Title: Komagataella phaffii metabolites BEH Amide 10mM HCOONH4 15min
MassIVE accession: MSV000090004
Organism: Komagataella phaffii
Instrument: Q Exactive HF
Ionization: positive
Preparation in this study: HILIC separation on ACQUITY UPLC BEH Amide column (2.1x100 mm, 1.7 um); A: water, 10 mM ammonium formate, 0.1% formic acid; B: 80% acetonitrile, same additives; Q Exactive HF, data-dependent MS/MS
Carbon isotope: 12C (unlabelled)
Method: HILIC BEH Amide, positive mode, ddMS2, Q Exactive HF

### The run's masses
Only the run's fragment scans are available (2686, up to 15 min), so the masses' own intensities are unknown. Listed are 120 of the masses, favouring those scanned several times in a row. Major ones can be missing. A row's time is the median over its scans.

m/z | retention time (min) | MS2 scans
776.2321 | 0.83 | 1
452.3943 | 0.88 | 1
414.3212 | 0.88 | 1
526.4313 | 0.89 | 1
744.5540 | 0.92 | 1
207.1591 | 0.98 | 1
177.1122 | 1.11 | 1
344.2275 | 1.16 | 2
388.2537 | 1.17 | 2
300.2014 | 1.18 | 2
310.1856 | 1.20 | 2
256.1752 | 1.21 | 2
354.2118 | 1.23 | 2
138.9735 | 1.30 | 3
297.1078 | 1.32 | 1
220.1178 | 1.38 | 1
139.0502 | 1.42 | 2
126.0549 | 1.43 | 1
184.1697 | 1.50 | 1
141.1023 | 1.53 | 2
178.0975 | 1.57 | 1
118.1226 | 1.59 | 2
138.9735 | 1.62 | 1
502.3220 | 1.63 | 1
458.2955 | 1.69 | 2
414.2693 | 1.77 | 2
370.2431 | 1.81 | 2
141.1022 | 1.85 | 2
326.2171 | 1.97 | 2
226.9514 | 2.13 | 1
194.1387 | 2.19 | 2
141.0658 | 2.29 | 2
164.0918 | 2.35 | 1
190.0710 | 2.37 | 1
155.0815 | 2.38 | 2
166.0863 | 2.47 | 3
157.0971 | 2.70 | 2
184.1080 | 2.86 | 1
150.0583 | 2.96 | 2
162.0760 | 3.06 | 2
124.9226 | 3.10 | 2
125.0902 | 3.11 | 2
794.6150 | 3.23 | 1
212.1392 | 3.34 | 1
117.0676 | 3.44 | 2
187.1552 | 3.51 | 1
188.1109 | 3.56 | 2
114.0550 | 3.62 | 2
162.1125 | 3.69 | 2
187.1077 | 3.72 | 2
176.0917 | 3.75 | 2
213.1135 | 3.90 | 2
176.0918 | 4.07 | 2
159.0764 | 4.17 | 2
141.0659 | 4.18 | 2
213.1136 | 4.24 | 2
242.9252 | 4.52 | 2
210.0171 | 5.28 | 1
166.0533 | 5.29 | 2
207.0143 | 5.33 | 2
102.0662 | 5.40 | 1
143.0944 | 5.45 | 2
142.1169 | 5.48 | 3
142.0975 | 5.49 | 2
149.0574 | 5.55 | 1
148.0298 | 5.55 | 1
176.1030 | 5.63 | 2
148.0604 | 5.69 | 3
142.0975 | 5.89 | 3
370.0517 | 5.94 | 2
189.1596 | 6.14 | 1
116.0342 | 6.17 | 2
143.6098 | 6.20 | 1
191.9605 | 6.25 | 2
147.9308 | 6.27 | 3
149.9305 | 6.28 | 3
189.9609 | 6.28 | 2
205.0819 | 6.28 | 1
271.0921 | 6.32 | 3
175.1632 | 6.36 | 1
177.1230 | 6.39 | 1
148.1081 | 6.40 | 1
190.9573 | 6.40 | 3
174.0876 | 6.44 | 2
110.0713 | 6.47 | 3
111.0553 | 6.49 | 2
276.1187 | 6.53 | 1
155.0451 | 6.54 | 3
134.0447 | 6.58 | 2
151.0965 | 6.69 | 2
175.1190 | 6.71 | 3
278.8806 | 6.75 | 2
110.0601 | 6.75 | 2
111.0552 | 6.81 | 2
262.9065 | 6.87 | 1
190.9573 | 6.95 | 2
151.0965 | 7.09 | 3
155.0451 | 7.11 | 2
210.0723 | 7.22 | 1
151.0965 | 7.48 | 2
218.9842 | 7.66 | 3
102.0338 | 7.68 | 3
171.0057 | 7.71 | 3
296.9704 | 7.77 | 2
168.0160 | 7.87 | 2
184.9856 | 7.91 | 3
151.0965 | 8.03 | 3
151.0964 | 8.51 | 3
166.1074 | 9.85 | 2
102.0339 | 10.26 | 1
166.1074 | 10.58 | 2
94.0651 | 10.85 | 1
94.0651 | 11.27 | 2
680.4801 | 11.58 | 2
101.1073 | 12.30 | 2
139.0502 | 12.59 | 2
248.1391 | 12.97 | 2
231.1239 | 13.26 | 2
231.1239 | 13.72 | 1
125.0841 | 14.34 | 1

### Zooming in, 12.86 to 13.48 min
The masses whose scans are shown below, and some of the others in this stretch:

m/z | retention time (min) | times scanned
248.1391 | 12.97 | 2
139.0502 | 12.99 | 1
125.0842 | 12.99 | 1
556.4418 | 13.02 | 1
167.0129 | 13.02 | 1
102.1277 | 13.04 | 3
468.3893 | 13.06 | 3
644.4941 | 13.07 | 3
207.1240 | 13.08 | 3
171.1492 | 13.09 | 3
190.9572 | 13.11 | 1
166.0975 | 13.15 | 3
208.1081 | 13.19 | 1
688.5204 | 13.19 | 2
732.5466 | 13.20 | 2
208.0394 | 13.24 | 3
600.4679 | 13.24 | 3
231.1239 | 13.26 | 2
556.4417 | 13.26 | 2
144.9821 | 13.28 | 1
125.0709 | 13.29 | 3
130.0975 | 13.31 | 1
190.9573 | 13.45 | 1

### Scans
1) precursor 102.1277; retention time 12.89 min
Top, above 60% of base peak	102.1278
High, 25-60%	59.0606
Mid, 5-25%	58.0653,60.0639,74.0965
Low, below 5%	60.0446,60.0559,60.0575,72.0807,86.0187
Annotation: C6H16N+; most likely C6H15N as [M+H]+. No structure assigned.

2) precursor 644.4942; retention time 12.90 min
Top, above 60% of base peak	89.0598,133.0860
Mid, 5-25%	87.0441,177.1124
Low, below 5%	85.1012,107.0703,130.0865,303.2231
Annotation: C32H70NO11+; most likely C32H66O11 as [M+NH4]+. No structure assigned. Class: Organooxygen compounds.
Annotated peaks:
- 177.1124: C8H17O4+
- 133.0860: C6H13O3+
- 89.0598: C4H9O2+
- 87.0441: C4H7O2+
Candidates for C32H66O11 [M+NH4]+, with the chance of each:
- 0.20 CCCCCCCCCCCCOCCOCCOCCOCCOCCOCCOCCOCCOCCOCCO
- 0.06 CC(C)CC(C)CC(CC(C)C)OCCOCCOCCOCCOCCOCCOCCOCCOCCOCCO
- 0.04 CCCCCCCCCCC(C)OCCOCCOCCOCCOCCOCCOCCOCCOCCOCCO (in silico)
- 0.70 not listed

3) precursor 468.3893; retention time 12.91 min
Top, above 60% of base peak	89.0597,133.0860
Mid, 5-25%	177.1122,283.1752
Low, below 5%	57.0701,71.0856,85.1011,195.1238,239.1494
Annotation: C24H54NO7+; most likely C24H50O7 as [M+NH4]+. No structure assigned. Class: Organooxygen compounds.
Annotated peaks:
- 283.1752: C12H27O7+
- 239.1494: C10H23O6+
Candidates for C24H50O7 [M+NH4]+, with the chance of each:
- 0.21 Hexaethylene glycol monododecyl ether, CCCCCCCCCCCCOCCOCCOCCOCCOCCOCCO
- 0.05 CCCCCCCCCCC(C)OCCOCCOCCOCCOCCOCCO (in silico)
- 0.74 not listed

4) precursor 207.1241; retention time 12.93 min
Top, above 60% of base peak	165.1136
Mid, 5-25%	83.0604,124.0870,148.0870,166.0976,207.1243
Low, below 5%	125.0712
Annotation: C10H15N4O+; most likely C10H14N4O as [M+H]+. No structure assigned.
Annotated peaks:
- 207.1243: precursor
- 166.0976: C8H12N3O+ loss of C2H3N
- 165.1136: C8H13N4+ loss of C2H2O
- 148.0870: C8H10N3+ loss of C2H5NO
- 124.0870: C6H10N3+ loss of C4H5NO
- 83.0604: C4H7N2+

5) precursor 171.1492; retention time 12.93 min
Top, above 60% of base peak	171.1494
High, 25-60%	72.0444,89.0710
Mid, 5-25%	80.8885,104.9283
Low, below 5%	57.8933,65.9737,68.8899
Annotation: C9H19N2O+; most likely C9H18N2O as [M+H]+. No structure assigned.
Annotated peaks:
- 171.1494: precursor
- 89.0710: C3H9N2O+ loss of C6H10
- 72.0444: C3H6NO+ loss of C6H13N
Candidates for C9H18N2O [M+H]+, with the chance of each:
- 0.12 3-Cyclohexyl-1,1-dimethylurea, CN(C)C(=O)NC1CCCCC1
- 0.88 not listed

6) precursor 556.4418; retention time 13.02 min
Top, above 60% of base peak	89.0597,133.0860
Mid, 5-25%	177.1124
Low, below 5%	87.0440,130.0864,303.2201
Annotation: [M+NH4]+ of C28H58O9; a weak lead is Octaethylene glycol monododecyl ether, CCCCCCCCCCCCOCCOCCOCCOCCOCCOCCOCCOCCO or something close to it. Class: Organooxygen compounds.
Annotated peaks:
- 177.1124: C8H17O4+
- 133.0860: C6H13O3+
- 89.0597: C4H9O2+
Candidates for C28H58O9 [M+NH4]+, with the chance of each:
- 0.41 Octaethylene glycol monododecyl ether, CCCCCCCCCCCCOCCOCCOCCOCCOCCOCCOCCOCCO
- 0.59 not listed

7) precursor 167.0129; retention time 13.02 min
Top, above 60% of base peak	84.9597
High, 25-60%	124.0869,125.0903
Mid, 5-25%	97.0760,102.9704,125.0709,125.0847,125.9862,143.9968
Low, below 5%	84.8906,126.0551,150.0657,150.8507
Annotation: Probably not a sample metabolite as such: calcium adduct ion, CaC5H7N2O2+.

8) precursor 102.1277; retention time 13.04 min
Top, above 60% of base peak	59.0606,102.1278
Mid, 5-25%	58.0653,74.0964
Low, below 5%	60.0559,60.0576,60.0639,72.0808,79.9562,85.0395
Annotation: C6H16N+; most likely C6H15N as [M+H]+. No structure assigned.

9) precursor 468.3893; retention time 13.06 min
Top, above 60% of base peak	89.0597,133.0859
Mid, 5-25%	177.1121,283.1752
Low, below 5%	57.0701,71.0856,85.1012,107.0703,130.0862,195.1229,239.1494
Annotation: C24H54NO7+; most likely C24H50O7 as [M+NH4]+. No structure assigned. Class: Organooxygen compounds.
Annotated peaks:
- 283.1752: C12H27O7+
- 239.1494: C10H23O6+
- 195.1229: C8H19O5+
- 57.0701: C4H9+
Candidates for C24H50O7 [M+NH4]+, with the chance of each:
- 0.21 Hexaethylene glycol monododecyl ether, CCCCCCCCCCCCOCCOCCOCCOCCOCCOCCO
- 0.05 CCCCCCCCCCC(C)OCCOCCOCCOCCOCCOCCO (in silico)
- 0.74 not listed

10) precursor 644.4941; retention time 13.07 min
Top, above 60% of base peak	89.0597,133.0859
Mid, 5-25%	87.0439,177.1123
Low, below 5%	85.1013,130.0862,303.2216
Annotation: C32H70NO11+; most likely C32H66O11 as [M+NH4]+. No structure assigned. Class: Organooxygen compounds.
Annotated peaks:
- 177.1123: C8H17O4+
- 133.0859: C6H13O3+
- 89.0597: C4H9O2+
- 87.0439: C4H7O2+
Candidates for C32H66O11 [M+NH4]+, with the chance of each:
- 0.20 CCCCCCCCCCCCOCCOCCOCCOCCOCCOCCOCCOCCOCCOCCO
- 0.06 CC(C)CC(C)CC(CC(C)C)OCCOCCOCCOCCOCCOCCOCCOCCOCCOCCO
- 0.04 CCCCCCCCCCC(C)OCCOCCOCCOCCOCCOCCOCCOCCOCCOCCO (in silico)
- 0.70 not listed

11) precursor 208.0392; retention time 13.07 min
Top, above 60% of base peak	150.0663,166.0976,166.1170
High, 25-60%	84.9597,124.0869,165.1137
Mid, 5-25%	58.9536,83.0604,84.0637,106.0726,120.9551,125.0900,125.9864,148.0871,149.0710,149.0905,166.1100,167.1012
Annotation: Small ions: 83.0604 C4H7N2+. No confident formula. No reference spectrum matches.

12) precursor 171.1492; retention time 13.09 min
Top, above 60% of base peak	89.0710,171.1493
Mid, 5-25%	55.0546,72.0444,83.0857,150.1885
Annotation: C9H19N2O+; most likely C9H18N2O as [M+H]+. No structure assigned.
Annotated peaks:
- 171.1493: precursor
- 89.0710: C3H9N2O+ loss of C6H10
- 83.0857: C6H11+ loss of C3H8N2O
- 72.0444: C3H6NO+ loss of C6H13N
- 55.0546: C4H7+
Candidates for C9H18N2O [M+H]+, with the chance of each:
- 0.14 3-Cyclohexyl-1,1-dimethylurea, CN(C)C(=O)NC1CCCCC1
- 0.86 not listed

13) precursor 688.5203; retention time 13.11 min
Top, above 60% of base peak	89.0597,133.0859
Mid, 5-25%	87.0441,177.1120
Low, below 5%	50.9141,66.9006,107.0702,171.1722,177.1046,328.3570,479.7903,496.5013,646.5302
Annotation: C34H74NO12+; most likely C34H70O12 as [M+NH4]+. No structure assigned. Class: Organooxygen compounds.
Annotated peaks:
- 177.1120: C8H17O4+
- 133.0859: C6H13O3+
- 89.0597: C4H9O2+
- 87.0441: C4H7O2+
Candidates for C34H70O12 [M+NH4]+, with the chance of each:
- 0.19 CCCCCCCCCCCCOCCOCCOCCOCCOCCOCCOCCOCCOCCOCCOCCO
- 0.04 CCCCCCCCCCC(C)OCCOCCOCCOCCOCCOCCOCCOCCOCCOCCOCCO (in silico)
- 0.77 not listed

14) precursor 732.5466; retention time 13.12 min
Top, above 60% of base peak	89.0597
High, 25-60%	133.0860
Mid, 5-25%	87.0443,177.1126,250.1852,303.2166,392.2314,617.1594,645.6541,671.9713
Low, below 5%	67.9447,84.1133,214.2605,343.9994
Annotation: [M+NH4]+ of C36H74O13; a weak lead is CCCCCCCCCCCCOCCOCCOCCOCCOCCOCCOCCOCCOCCOCCOCCOCCO or something close to it. Class: Organooxygen compounds.
Annotated peaks:
- 303.2166: C16H31O5+
- 177.1126: C8H17O4+
- 133.0860: C6H13O3+
- 89.0597: C4H9O2+
- 87.0443: C4H7O2+
Candidates for C36H74O13 [M+NH4]+, with the chance of each:
- 0.36 CCCCCCCCCCCCOCCOCCOCCOCCOCCOCCOCCOCCOCCOCCOCCOCCO
- 0.03 CCCCCCCCCCCCC(O)COCCOCCOCCOCCOCCOCCOCCOCCOCCOCCOCCO
- 0.61 not listed

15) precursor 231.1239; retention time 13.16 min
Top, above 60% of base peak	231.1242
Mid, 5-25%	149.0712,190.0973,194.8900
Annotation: Ion formula C12H15N4O+; adduct and structure open.
Annotated peaks:
- 231.1242: precursor
- 190.0973: C10H12N3O+ loss of C2H3N
- 149.0712: C8H9N2O+ loss of C4H6N2

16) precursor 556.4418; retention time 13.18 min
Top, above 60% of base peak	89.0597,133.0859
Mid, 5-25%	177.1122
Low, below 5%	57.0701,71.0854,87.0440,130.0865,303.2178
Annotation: [M+NH4]+ of C28H58O9; a weak lead is Octaethylene glycol monododecyl ether, CCCCCCCCCCCCOCCOCCOCCOCCOCCOCCOCCOCCO or something close to it. Class: Organooxygen compounds.
Annotated peaks:
- 177.1122: C8H17O4+
- 133.0859: C6H13O3+
- 89.0597: C4H9O2+
Candidates for C28H58O9 [M+NH4]+, with the chance of each:
- 0.41 Octaethylene glycol monododecyl ether, CCCCCCCCCCCCOCCOCCOCCOCCOCCOCCOCCOCCO
- 0.59 not listed

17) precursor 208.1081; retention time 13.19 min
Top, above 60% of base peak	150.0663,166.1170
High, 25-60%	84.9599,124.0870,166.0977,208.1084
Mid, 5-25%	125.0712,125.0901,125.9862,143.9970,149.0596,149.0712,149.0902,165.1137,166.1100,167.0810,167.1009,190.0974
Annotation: C10H14N3O2+; most likely C10H13N3O2 as [M+H]+. No structure assigned.
Annotated peaks:
- 208.1084: precursor
- 190.0974: C10H12N3O+ loss of H2O
- 167.0810: C8H11N2O2+ loss of C2H3N
- 166.1100: C9H14N2O+•
- 166.0977: C8H12N3O+ loss of C2H2O
- 150.0663: C7H8N3O+ loss of C3H6O
- 149.0712: C8H9N2O+ loss of C2H5NO
- 149.0596: C9H9O2+ loss of CH5N3
- 125.0712: C6H9N2O+ loss of C4H5NO
- 124.0870: C6H10N3+ loss of C4H4O2
Candidates for C10H13N3O2 [M+H]+, with the chance of each:
- 0.15 N-(3,4-diaminophenyl)-3-oxobutanamide, CC(=O)CC(=O)Nc1ccc(N)c(N)c1
- 0.05 N-(3-acetamido-5-aminophenyl)acetamide, CC(=O)Nc1cc(N)cc(NC(C)=O)c1
- 0.80 not listed

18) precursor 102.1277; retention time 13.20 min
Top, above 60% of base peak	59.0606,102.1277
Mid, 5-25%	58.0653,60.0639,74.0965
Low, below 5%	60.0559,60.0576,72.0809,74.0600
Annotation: C6H16N+; most likely C6H15N as [M+H]+. No structure assigned.

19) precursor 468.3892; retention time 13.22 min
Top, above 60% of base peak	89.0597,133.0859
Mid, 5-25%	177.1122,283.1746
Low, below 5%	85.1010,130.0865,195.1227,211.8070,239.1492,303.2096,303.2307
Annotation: C24H54NO7+; most likely C24H50O7 as [M+NH4]+. No structure assigned. Class: Organooxygen compounds.
Annotated peaks:
- 283.1746: C12H27O7+
Candidates for C24H50O7 [M+NH4]+, with the chance of each:
- 0.21 Hexaethylene glycol monododecyl ether, CCCCCCCCCCCCOCCOCCOCCOCCOCCOCCO
- 0.05 CCCCCCCCCCC(C)OCCOCCOCCOCCOCCOCCO (in silico)
- 0.74 not listed

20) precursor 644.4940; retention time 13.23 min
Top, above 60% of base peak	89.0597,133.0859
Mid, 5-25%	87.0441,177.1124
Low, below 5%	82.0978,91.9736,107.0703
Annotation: C32H70NO11+; most likely C32H66O11 as [M+NH4]+. No structure assigned. Class: Organooxygen compounds.
Annotated peaks:
- 177.1124: C8H17O4+
- 133.0859: C6H13O3+
- 89.0597: C4H9O2+
- 87.0441: C4H7O2+
Candidates for C32H66O11 [M+NH4]+, with the chance of each:
- 0.20 CCCCCCCCCCCCOCCOCCOCCOCCOCCOCCOCCOCCOCCOCCO
- 0.06 CC(C)CC(C)CC(CC(C)C)OCCOCCOCCOCCOCCOCCOCCOCCOCCOCCO
- 0.04 CCCCCCCCCCC(C)OCCOCCOCCOCCOCCOCCOCCOCCOCCOCCO (in silico)
- 0.70 not listed

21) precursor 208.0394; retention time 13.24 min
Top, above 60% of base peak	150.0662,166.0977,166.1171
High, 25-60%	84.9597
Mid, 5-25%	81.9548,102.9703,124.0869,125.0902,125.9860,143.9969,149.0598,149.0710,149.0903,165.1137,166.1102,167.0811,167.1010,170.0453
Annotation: No confident formula. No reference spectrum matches.

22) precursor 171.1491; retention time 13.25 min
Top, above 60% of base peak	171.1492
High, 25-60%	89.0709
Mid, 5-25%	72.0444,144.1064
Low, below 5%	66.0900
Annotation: C9H19N2O+; most likely C9H18N2O as [M+H]+. No structure assigned.
Annotated peaks:
- 171.1492: precursor
- 89.0709: C3H9N2O+ loss of C6H10
- 72.0444: C3H6NO+ loss of C6H13N
Candidates for C9H18N2O [M+H]+, with the chance of each:
- 0.12 3-Cyclohexyl-1,1-dimethylurea, CN(C)C(=O)NC1CCCCC1
- 0.88 not listed

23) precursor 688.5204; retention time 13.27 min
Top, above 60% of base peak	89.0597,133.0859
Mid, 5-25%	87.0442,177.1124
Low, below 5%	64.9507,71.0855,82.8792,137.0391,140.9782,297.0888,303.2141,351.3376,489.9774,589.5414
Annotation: C34H74NO12+; most likely C34H70O12 as [M+NH4]+. No structure assigned. Class: Organooxygen compounds.
Annotated peaks:
- 177.1124: C8H17O4+
- 133.0859: C6H13O3+
- 89.0597: C4H9O2+
- 87.0442: C4H7O2+
Candidates for C34H70O12 [M+NH4]+, with the chance of each:
- 0.19 CCCCCCCCCCCCOCCOCCOCCOCCOCCOCCOCCOCCOCCOCCOCCO
- 0.04 CCCCCCCCCCC(C)OCCOCCOCCOCCOCCOCCOCCOCCOCCOCCOCCO (in silico)
- 0.77 not listed

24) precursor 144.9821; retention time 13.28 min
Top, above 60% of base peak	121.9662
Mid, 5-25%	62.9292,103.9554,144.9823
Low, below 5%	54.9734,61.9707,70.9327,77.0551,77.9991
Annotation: Likely inorganic or metal-containing ion.

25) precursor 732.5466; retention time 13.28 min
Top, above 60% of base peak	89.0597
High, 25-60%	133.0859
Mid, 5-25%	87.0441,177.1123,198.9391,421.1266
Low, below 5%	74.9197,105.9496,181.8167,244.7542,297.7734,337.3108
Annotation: [M+NH4]+ of C36H74O13; a weak lead is CCCCCCCCCCCCOCCOCCOCCOCCOCCOCCOCCOCCOCCOCCOCCOCCO or something close to it. Class: Organooxygen compounds.
Annotated peaks:
- 337.3108: C22H41O2+
- 177.1123: C8H17O4+
- 133.0859: C6H13O3+
- 89.0597: C4H9O2+
- 87.0441: C4H7O2+
Candidates for C36H74O13 [M+NH4]+, with the chance of each:
- 0.36 CCCCCCCCCCCCOCCOCCOCCOCCOCCOCCOCCOCCOCCOCCOCCOCCO
- 0.03 CCCCCCCCCCCCC(O)COCCOCCOCCOCCOCCOCCOCCOCCOCCOCCOCCO
- 0.61 not listed

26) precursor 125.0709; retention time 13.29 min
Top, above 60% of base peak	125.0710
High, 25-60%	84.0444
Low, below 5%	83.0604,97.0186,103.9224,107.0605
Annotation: Ion formula C6H9N2O+; adduct and structure open.
Annotated peaks:
- 125.0710: precursor
- 84.0444: C4H6NO+ loss of C2H3N
- 83.0604: C4H7N2+ loss of C2H2O

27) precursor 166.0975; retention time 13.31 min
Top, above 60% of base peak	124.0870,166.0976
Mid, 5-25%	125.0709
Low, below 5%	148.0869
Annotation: C8H12N3O+; most likely C8H11N3O as [M+H]+. No structure assigned. Class: Organonitrogen compounds.
Annotated peaks:
- 166.0976: precursor
- 148.0869: C8H10N3+ loss of H2O
- 125.0709: C6H9N2O+ loss of C2H3N
- 124.0870: C6H10N3+ loss of C2H2O
Candidates for C8H11N3O [M+H]+, with the chance of each:
- 0.05 N-(4,6-dimethylpyrimidin-2-yl)acetamide, CC(=O)Nc1nc(C)cc(C)n1
- 0.05 N-(2,5-dimethylpyrimidin-4-yl)acetamide, CC(=O)Nc1nc(C)ncc1C (in silico)
- 0.90 not listed

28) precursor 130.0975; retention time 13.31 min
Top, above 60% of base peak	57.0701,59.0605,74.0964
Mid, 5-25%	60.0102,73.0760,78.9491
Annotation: Ion formula C5H12N3O+; adduct and structure open.
Annotated peaks:
- 74.0964: C4H12N+ loss of CN2O
- 73.0760: C3H9N2+ loss of C2H3NO
- 59.0605: C2H7N2+ loss of C3H5NO
- 57.0701: C4H9+ loss of CH3N3O

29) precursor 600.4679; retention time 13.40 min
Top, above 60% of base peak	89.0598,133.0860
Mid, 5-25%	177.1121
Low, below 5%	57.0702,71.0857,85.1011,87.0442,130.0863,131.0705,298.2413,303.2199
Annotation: Polidocanol, CCCCCCCCCCCCOCCOCCOCCOCCOCCOCCOCCOCCOCCO or a close isomer (C30H62O10, [M+NH4]+). Class: Organooxygen compounds.
Annotated peaks:
- 177.1121: C8H17O4+
- 133.0860: C6H13O3+
- 89.0598: C4H9O2+
Candidates for C30H62O10 [M+NH4]+, with the chance of each:
- 0.42 Polidocanol, CCCCCCCCCCCCOCCOCCOCCOCCOCCOCCOCCOCCOCCO
- 0.58 not listed

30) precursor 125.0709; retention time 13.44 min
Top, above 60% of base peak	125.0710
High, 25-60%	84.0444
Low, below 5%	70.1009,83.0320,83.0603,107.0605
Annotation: Ion formula C6H9N2O+; adduct and structure open.
Annotated peaks:
- 125.0710: precursor
- 84.0444: C4H6NO+ loss of C2H3N
- 83.0603: C4H7N2+ loss of C2H2O

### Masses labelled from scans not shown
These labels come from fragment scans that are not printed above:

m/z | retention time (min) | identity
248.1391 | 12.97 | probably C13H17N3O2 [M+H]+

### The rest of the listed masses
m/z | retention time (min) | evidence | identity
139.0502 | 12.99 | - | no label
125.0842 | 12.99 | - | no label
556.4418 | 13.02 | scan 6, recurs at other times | tentatively Octaethylene glycol monododecyl ether or an isomer, C28H58O9 [M+NH4]+, usually a lab contaminant (perhaps background, or a peak's tail)
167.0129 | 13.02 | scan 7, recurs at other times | probably a calcium adduct ion (perhaps background, or a peak's tail)
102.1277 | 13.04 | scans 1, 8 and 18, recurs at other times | probably C6H15N [M+H]+ (perhaps background, or a peak's tail)
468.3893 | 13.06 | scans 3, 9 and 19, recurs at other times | probably C24H50O7 [M+NH4]+ (perhaps background, or a peak's tail)
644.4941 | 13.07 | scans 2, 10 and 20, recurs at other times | probably C32H66O11 [M+NH4]+ (perhaps background, or a peak's tail)
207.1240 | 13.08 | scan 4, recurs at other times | probably C10H14N4O [M+H]+ (perhaps background, or a peak's tail)
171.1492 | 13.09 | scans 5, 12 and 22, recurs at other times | probably C9H18N2O [M+H]+ (perhaps background, or a peak's tail)
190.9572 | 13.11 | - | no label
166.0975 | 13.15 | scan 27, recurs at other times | probably C8H11N3O [M+H]+ (perhaps background, or a peak's tail)
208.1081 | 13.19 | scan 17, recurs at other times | probably C10H13N3O2 [M+H]+ (perhaps background, or a peak's tail)
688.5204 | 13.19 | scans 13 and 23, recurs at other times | probably C34H70O12 [M+NH4]+ (perhaps background, or a peak's tail)
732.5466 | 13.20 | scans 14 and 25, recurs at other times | tentatively CCCCCCCCCCCCOCCOCCOCCOCCOCCOCCOCCOCCOCCOCCOCCOCCO or an isomer, C36H74O13 [M+NH4]+, usually a lab contaminant (perhaps background, or a peak's tail)
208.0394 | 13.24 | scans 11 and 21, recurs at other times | no label (perhaps background, or a peak's tail)
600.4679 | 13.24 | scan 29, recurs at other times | Polidocanol or an isomer, C30H62O10 [M+NH4]+, usually a lab contaminant (perhaps background, or a peak's tail)
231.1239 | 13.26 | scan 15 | C12H15N4O+
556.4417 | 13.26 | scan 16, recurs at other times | tentatively Octaethylene glycol monododecyl ether or an isomer, C28H58O9 [M+NH4]+, usually a lab contaminant (perhaps background, or a peak's tail)
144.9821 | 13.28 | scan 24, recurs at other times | probably an inorganic or metal-containing ion (perhaps background, or a peak's tail)
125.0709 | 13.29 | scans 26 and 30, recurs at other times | C6H9N2O+ (perhaps background, or a peak's tail)
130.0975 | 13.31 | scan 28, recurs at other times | C5H12N3O+ (perhaps background, or a peak's tail)
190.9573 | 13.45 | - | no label